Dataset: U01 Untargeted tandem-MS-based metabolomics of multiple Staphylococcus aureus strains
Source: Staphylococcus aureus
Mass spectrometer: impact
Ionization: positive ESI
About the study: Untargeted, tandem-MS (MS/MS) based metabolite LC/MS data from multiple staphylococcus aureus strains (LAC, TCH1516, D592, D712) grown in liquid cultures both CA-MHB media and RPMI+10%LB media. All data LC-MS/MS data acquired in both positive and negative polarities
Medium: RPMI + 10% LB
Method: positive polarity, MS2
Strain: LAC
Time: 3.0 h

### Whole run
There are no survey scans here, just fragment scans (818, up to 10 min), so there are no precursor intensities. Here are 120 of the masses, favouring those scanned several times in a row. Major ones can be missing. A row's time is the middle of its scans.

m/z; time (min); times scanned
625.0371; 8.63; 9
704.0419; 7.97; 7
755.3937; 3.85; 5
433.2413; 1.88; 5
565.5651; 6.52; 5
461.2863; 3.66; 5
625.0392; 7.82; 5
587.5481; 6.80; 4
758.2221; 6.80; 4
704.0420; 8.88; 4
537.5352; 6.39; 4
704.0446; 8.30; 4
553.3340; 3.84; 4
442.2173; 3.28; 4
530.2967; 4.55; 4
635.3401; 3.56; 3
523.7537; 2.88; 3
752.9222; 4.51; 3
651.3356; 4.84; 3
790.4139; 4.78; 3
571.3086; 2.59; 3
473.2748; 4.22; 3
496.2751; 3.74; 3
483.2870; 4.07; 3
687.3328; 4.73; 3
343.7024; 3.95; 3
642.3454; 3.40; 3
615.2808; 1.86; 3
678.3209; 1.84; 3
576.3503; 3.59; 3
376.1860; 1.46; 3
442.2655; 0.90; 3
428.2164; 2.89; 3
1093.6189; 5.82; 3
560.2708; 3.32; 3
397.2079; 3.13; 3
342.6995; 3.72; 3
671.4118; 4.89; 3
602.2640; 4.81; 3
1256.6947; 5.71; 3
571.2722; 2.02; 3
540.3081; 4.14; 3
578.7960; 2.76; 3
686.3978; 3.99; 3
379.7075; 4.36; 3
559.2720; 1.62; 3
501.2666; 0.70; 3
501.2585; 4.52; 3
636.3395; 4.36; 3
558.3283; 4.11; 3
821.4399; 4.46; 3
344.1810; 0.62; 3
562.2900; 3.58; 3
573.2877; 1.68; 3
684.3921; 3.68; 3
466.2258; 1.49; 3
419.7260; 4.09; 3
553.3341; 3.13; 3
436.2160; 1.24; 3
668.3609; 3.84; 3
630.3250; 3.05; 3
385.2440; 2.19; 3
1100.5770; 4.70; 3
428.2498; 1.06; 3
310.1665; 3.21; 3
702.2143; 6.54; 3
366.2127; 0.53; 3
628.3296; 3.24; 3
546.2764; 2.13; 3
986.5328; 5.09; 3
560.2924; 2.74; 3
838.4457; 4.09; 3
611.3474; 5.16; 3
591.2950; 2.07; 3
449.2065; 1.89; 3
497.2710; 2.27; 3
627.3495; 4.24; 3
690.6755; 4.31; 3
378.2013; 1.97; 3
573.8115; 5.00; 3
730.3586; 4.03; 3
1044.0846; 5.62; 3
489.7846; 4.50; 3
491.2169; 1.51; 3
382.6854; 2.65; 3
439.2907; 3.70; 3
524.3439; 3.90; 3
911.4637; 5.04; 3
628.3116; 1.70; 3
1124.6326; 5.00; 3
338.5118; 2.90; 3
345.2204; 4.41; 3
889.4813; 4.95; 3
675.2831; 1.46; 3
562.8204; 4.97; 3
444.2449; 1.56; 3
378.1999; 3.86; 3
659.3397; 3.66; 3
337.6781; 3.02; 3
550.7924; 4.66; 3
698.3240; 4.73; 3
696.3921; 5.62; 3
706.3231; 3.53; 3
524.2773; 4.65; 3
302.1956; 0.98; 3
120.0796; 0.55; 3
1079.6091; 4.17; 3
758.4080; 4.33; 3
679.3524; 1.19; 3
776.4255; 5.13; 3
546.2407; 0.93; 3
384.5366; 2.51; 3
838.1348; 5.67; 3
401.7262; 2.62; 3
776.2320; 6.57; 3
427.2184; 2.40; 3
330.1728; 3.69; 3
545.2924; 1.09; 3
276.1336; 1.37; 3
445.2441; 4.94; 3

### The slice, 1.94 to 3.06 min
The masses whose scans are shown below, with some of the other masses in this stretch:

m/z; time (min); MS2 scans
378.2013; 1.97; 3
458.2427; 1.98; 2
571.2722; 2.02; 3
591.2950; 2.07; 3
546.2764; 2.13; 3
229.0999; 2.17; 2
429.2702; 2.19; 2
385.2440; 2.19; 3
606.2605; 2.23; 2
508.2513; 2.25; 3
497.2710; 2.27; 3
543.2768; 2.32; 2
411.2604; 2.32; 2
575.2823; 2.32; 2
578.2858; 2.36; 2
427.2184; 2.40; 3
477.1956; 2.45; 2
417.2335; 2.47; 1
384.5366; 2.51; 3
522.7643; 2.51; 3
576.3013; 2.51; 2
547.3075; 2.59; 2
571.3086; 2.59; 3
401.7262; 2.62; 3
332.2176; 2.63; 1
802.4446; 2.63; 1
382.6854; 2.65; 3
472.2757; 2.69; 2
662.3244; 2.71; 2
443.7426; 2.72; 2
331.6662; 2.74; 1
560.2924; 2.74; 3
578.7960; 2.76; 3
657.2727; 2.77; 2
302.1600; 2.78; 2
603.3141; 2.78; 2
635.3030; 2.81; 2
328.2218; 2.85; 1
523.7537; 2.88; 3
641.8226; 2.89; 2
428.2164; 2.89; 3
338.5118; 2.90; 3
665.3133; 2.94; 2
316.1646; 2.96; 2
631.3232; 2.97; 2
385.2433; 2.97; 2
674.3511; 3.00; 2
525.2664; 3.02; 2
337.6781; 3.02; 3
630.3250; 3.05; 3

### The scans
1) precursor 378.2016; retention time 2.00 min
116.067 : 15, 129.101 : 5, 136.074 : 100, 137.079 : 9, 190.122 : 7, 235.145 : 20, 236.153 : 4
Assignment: [M+H]+ of C19H27N3O5; probably Tyr-Val-Pro, CC(C)C(NC(=O)C(N)Cc1ccc(O)cc1)C(=O)N1CCCC1C(=O)O or a near isomer. Class: Carboxylic acids and derivatives.
Annotated peaks:
129.101: C6H13N2O+
136.074: C8H10NO+
190.122: C12H16NO+
235.145: C18H19+

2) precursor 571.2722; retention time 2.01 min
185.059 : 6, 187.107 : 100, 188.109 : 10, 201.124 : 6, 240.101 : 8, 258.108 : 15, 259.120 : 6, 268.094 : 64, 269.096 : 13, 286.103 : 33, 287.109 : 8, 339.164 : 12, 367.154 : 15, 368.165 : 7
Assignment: Ion C24H39N6O10+, likely [M+H]+ of C24H38N6O10; structure open.
Annotated peaks:
185.059: C12H9O2+
187.107: C8H15N2O3+
240.101: C15H14NO2+
259.120: C18H15N2+
268.094: C16H14NO3+

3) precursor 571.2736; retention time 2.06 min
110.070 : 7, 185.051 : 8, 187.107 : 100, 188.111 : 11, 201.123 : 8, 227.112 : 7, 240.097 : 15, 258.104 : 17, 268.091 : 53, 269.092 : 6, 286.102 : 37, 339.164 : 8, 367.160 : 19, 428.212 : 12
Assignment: Ion C24H39N6O10+, likely [M+H]+ of C24H38N6O10; structure open.
Annotated peaks:
110.070: C5H8N3+
187.107: C8H15N2O3+
201.123: C9H17N2O3+
240.097: C10H14N3O4+
268.091: C11H14N3O5+
286.102: C11H16N3O6+

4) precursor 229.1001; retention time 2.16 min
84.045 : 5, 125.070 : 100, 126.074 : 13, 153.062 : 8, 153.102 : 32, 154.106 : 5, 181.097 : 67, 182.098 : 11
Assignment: [M+H]+ of C10H16N2O2S; a weak lead is cyclo(methionylpropyl), CSCCC1NC(=O)C2CCCN2C1=O or something close to it.
Annotated peaks:
125.070: C6H9N2O+
153.102: C8H13N2O+
181.097: C9H13N2O2+

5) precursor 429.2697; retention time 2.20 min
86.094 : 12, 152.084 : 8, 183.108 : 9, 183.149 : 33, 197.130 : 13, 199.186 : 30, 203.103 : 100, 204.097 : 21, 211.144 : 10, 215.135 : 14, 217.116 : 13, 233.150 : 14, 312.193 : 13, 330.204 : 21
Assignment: Best ion formula, uncertain: C20H37N4O6+. A better scan would help confirm this.
Annotated peaks:
183.108: C4H15N4O4+
183.149: C10H19N2O+
197.130: C15H17+
203.103: C8H15N2O4+
204.097: C7H14N3O4+
211.144: C11H19N2O2+
215.135: C10H19N2O3+
217.116: C9H17N2O4+

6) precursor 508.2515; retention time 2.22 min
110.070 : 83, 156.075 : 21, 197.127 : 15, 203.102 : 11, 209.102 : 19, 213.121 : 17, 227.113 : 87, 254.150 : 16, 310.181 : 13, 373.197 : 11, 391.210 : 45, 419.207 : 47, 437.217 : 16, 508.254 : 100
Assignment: Formula: undetermined. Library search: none.

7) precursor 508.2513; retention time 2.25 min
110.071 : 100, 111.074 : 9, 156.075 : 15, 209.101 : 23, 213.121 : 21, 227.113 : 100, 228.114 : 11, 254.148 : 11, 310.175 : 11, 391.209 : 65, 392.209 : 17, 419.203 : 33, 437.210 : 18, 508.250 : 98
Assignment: Ion C22H34N7O7+, likely [M+H]+ of C22H33N7O7; structure open. A better scan would help confirm this.
Annotated peaks:
110.071: C5H8N3+
156.075: C6H10N3O2+
213.121: C10H17N2O3+
254.148: C12H20N3O3+
392.209: C15H30N5O7+
419.203: C19H27N6O5+
437.210: C19H29N6O6+
508.250: precursor
Chance of each structure for C22H33N7O7 [M+H]+:
CCC(C)C(NC(=O)CNC(=O)C1CCC(=O)N1)C(=O)NC(Cc1cnc[nH]1)C(=O)NC(C)C(=O)O (in silico), p=17%
not listed, p=83%

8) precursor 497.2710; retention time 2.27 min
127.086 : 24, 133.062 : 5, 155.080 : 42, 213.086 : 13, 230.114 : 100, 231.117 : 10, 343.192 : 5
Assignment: [M+H]+ of C22H36N6O7; a weak lead is CCC(C)C(NC(=O)C1CCCN1C(=O)CN)C(=O)N1CCCC1C(=O)NC(CC(N)=O)C(=O)O or something close to it. Class: Polypeptides.
Annotated peaks:
127.086: C6H11N2O+
155.080: C7H11N2O2+

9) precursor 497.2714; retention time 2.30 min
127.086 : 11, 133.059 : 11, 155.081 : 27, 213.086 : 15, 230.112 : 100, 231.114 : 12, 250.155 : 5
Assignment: [M+H]+ of C22H36N6O7; a weak lead is CCC(C)C(NC(=O)C1CCCN1C(=O)CN)C(=O)N1CCCC1C(=O)NC(CC(N)=O)C(=O)O or something close to it. Class: Polypeptides.
Annotated peaks:
127.086: C6H11N2O+
133.059: C4H9N2O3+
155.081: C7H11N2O2+
230.112: C9H16N3O4+

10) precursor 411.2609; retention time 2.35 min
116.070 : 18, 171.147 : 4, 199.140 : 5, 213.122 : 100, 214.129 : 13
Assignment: [M+H]+ of C20H34N4O5; probably CC(C)C(N)C(=O)NC(C(=O)N1CCCC1C(=O)N1CCCC1C(=O)O)C(C)C or a near isomer. Class: Polypeptides.
Annotated peaks:
116.070: C5H10NO2+
171.147: C9H19N2O+
213.122: C10H17N2O3+

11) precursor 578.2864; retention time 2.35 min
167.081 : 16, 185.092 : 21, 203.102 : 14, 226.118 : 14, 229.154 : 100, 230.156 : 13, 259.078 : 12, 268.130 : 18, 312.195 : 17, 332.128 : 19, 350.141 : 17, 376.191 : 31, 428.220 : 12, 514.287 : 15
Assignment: Ion C24H44N5O9S+, likely [M+H]+ of C24H43N5O9S; structure open.
Annotated peaks:
167.081: C8H11N2O2+
185.092: C8H13N2O3+
203.102: C8H15N2O4+
226.118: C10H16N3O3+
229.154: C11H21N2O3+
350.141: C14H24NO9+
428.220: C20H34N3O5S+

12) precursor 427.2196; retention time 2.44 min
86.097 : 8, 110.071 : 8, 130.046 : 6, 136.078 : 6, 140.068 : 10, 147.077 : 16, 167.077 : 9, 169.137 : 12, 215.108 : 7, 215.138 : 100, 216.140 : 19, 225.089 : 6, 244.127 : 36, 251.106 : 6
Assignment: Best ion formula, uncertain: C19H31N4O7+. A better scan would help confirm this.
Annotated peaks:
86.097: C5H12N+
110.071: C5H8N3+
215.138: C10H19N2O3+
225.089: C15H13O2+
244.127: C10H18N3O4+
251.106: C17H15O2+
Chance of each structure for C19H32N4O8 [M+H-H2O]+:
CC(C)C(NC(=O)C1CCCN1C(=O)C(NC(=O)C(N)CCC(=O)O)C(C)O)C(=O)O (in silico), p=13%
not listed, p=87%

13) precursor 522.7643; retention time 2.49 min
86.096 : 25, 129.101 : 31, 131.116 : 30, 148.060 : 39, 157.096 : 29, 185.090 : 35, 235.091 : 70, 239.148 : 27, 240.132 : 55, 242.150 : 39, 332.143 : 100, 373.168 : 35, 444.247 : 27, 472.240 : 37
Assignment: Fragments with one fitting formula: 86.096 C5H12N+. Formula: undetermined. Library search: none.

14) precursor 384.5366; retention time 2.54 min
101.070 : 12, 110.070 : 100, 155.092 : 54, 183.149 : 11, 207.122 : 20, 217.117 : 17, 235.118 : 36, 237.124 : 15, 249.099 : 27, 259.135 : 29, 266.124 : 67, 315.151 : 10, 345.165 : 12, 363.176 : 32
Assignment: Fragments with one fitting formula: 101.070 C4H9N2O+. Formula: undetermined. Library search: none.

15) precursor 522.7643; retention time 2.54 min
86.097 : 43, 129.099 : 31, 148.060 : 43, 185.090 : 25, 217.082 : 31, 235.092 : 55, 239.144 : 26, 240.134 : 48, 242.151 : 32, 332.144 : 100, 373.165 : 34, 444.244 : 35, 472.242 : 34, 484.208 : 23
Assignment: Fragments with one fitting formula: 86.097 C5H12N+. Formula: undetermined. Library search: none.

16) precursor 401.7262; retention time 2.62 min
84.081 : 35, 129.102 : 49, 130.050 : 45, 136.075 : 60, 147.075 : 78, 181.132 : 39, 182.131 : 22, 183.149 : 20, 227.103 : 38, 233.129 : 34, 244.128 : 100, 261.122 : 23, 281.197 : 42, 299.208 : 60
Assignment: Fragments with one fitting formula: 129.102 C6H13N2O+, 84.081 C5H10N+. Formula: undetermined. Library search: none.

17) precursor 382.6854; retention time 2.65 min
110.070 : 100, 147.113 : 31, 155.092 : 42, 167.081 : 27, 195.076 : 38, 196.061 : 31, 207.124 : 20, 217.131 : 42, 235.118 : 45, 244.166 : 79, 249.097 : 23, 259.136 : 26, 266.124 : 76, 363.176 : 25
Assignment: Formula: undetermined. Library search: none.

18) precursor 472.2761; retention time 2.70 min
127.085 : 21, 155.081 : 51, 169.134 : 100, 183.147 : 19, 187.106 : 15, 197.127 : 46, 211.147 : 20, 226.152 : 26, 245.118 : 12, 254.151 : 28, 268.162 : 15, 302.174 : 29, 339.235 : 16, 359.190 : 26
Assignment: Ion C21H38N5O7+, likely [M+H]+ of C21H37N5O7; structure open. Class: Polypeptides.
Annotated peaks:
127.085: C6H11N2O+
155.081: C7H11N2O2+
183.147: C10H19N2O+
187.106: C8H15N2O3+
197.127: C10H17N2O2+
211.147: C16H19+
226.152: C11H20N3O2+
302.174: C18H24NO3+
359.190: C15H27N4O6+
Chance of each structure for C21H37N5O7 [M+H]+:
CC(C)CC(N)C(=O)NCC(=O)N1CCCC1C(=O)NC(C(=O)NC(CO)C(=O)O)C(C)C (in silico), p=5%
CCC(C)C(N)C(=O)NCC(=O)N1CCCC1C(=O)NC(C(=O)NC(CO)C(=O)O)C(C)C (in silico), p=5%
not listed, p=90%

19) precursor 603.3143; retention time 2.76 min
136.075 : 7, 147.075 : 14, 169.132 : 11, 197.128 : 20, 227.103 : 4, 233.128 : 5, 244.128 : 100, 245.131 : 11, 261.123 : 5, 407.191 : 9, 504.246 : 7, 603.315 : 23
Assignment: [M+H]+ of C29H42N6O8; probably CC(C)C(N)C(=O)N1CCCC1C(=O)NC(Cc1ccc(O)cc1)C(=O)N1CCCC1C(=O)NC(CCC(N)=O)C(=O)O or a near isomer. Class: Polypeptides.
Annotated peaks:
136.075: C8H10NO+
147.075: C5H11N2O3+
169.132: C9H17N2O+
197.128: C10H17N2O2+
233.128: C13H17N2O2+
244.128: C10H18N3O4+
603.315: precursor

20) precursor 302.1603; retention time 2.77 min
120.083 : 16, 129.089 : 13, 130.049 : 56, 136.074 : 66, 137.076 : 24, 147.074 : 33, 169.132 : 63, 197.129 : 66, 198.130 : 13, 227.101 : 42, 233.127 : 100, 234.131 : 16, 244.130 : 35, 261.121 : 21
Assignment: Fragments with one fitting formula: 130.049 C5H8NO3+. Formula: undetermined. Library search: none.

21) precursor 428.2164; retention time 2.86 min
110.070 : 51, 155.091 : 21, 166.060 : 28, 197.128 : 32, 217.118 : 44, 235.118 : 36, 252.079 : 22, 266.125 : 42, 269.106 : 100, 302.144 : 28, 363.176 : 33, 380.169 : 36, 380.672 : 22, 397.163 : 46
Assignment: Formula: undetermined. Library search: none.

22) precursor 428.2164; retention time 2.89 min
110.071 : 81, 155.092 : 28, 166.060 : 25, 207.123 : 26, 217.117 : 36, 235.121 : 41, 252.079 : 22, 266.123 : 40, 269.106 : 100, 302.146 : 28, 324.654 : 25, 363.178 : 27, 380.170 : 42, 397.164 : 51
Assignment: Formula: undetermined. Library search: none.

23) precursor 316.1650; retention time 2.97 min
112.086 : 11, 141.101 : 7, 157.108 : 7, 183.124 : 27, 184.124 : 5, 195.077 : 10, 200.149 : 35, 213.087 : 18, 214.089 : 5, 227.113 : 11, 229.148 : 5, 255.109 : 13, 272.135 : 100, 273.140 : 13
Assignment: Ranked ion formulas (unconfirmed): C17H22N3O3+ 0.86. The first would be C17H21N3O3 as [M+H]+. If C17H22N3O3+: fragment formulas: 272.135 C15H18N3O2+, 255.109 C15H15N2O2+, 141.101 C7H13N2O+, 112.086 C5H10N3+. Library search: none.

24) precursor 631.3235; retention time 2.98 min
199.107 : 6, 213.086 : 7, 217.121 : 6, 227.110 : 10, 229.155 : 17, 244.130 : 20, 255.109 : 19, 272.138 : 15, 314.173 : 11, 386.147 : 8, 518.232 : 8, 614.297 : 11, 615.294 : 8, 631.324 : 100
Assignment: Ion C26H47N8O8S+, likely [M+H]+ of C26H46N8O8S; structure open. Class: Polypeptides. A better scan would help confirm this.
Annotated peaks:
229.155: C11H21N2O3+
386.147: C15H24N5O5S+
518.232: C20H36N7O7S+
614.297: C26H44N7O8S+
631.324: precursor
Chance of each structure for C26H46N8O8S [M+H]+:
CCC(C)C(NC(=O)C1CCCN1C(=O)C(CCSC)NC(=O)C(CC(=O)O)NC(=O)C(N)CCCNC(=N)N)C(=O)O (in silico), p=10%
not listed, p=90%

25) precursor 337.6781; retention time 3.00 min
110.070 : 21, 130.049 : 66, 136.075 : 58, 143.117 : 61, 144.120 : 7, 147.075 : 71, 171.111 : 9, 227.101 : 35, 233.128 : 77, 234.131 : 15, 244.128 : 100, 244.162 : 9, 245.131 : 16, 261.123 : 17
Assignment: Fragments with one fitting formula: 130.049 C5H8NO3+. Formula: undetermined. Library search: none.

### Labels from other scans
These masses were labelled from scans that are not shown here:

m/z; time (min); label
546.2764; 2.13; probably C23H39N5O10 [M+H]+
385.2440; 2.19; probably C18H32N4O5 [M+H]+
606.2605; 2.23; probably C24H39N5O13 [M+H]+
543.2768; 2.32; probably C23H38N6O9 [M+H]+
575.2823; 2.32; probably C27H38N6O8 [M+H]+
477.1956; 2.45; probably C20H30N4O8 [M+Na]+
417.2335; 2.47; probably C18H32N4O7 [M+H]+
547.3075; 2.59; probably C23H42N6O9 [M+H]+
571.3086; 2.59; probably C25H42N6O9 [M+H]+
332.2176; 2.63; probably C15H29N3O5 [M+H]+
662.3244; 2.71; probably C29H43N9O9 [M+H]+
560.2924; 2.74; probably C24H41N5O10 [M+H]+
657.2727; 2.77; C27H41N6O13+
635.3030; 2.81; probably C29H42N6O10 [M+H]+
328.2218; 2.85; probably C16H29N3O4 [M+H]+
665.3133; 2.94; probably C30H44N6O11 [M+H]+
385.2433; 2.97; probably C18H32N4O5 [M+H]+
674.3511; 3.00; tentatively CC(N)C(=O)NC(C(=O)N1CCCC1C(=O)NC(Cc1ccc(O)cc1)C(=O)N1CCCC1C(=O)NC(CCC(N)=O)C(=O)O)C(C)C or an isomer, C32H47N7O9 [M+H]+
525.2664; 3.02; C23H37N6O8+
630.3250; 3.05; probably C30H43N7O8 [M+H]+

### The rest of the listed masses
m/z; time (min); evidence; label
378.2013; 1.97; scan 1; likely Tyr-Val-Pro or an isomer, C19H27N3O5 [M+H]+
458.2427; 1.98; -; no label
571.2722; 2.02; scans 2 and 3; probably C24H38N6O10 [M+H]+
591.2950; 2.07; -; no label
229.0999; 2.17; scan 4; tentatively cyclo(methionylpropyl) or an isomer, C10H16N2O2S [M+H]+
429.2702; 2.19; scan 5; tentatively C20H37N4O6+
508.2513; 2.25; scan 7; probably C22H33N7O7 [M+H]+
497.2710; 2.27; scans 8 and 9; tentatively CCC(C)C(NC(=O)C1CCCN1C(=O)CN)C(=O)N1CCCC1C(=O)NC(CC(N)=O)C(=O)O or an isomer, C22H36N6O7 [M+H]+
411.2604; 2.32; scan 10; likely CC(C)C(N)C(=O)NC(C(=O)N1CCCC1C(=O)N1CCCC1C(=O)O)C(C)C or an isomer, C20H34N4O5 [M+H]+
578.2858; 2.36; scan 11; probably C24H43N5O9S [M+H]+
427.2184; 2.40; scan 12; tentatively C19H31N4O7+
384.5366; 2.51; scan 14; no label
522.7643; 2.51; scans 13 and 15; no label
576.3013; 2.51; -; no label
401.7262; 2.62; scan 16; no label
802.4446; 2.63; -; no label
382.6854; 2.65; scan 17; no label
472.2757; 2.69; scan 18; probably C21H37N5O7 [M+H]+
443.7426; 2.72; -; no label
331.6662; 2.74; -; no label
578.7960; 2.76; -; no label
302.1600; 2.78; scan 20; no label
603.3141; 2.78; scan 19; likely CC(C)C(N)C(=O)N1CCCC1C(=O)NC(Cc1ccc(O)cc1)C(=O)N1CCCC1C(=O)NC(CCC(N)=O)C(=O)O or an isomer, C29H42N6O8 [M+H]+
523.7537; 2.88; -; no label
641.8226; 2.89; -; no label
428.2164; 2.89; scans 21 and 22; no label
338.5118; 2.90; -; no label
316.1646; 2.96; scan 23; no label
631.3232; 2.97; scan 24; probably C26H46N8O8S [M+H]+
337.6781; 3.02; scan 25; no label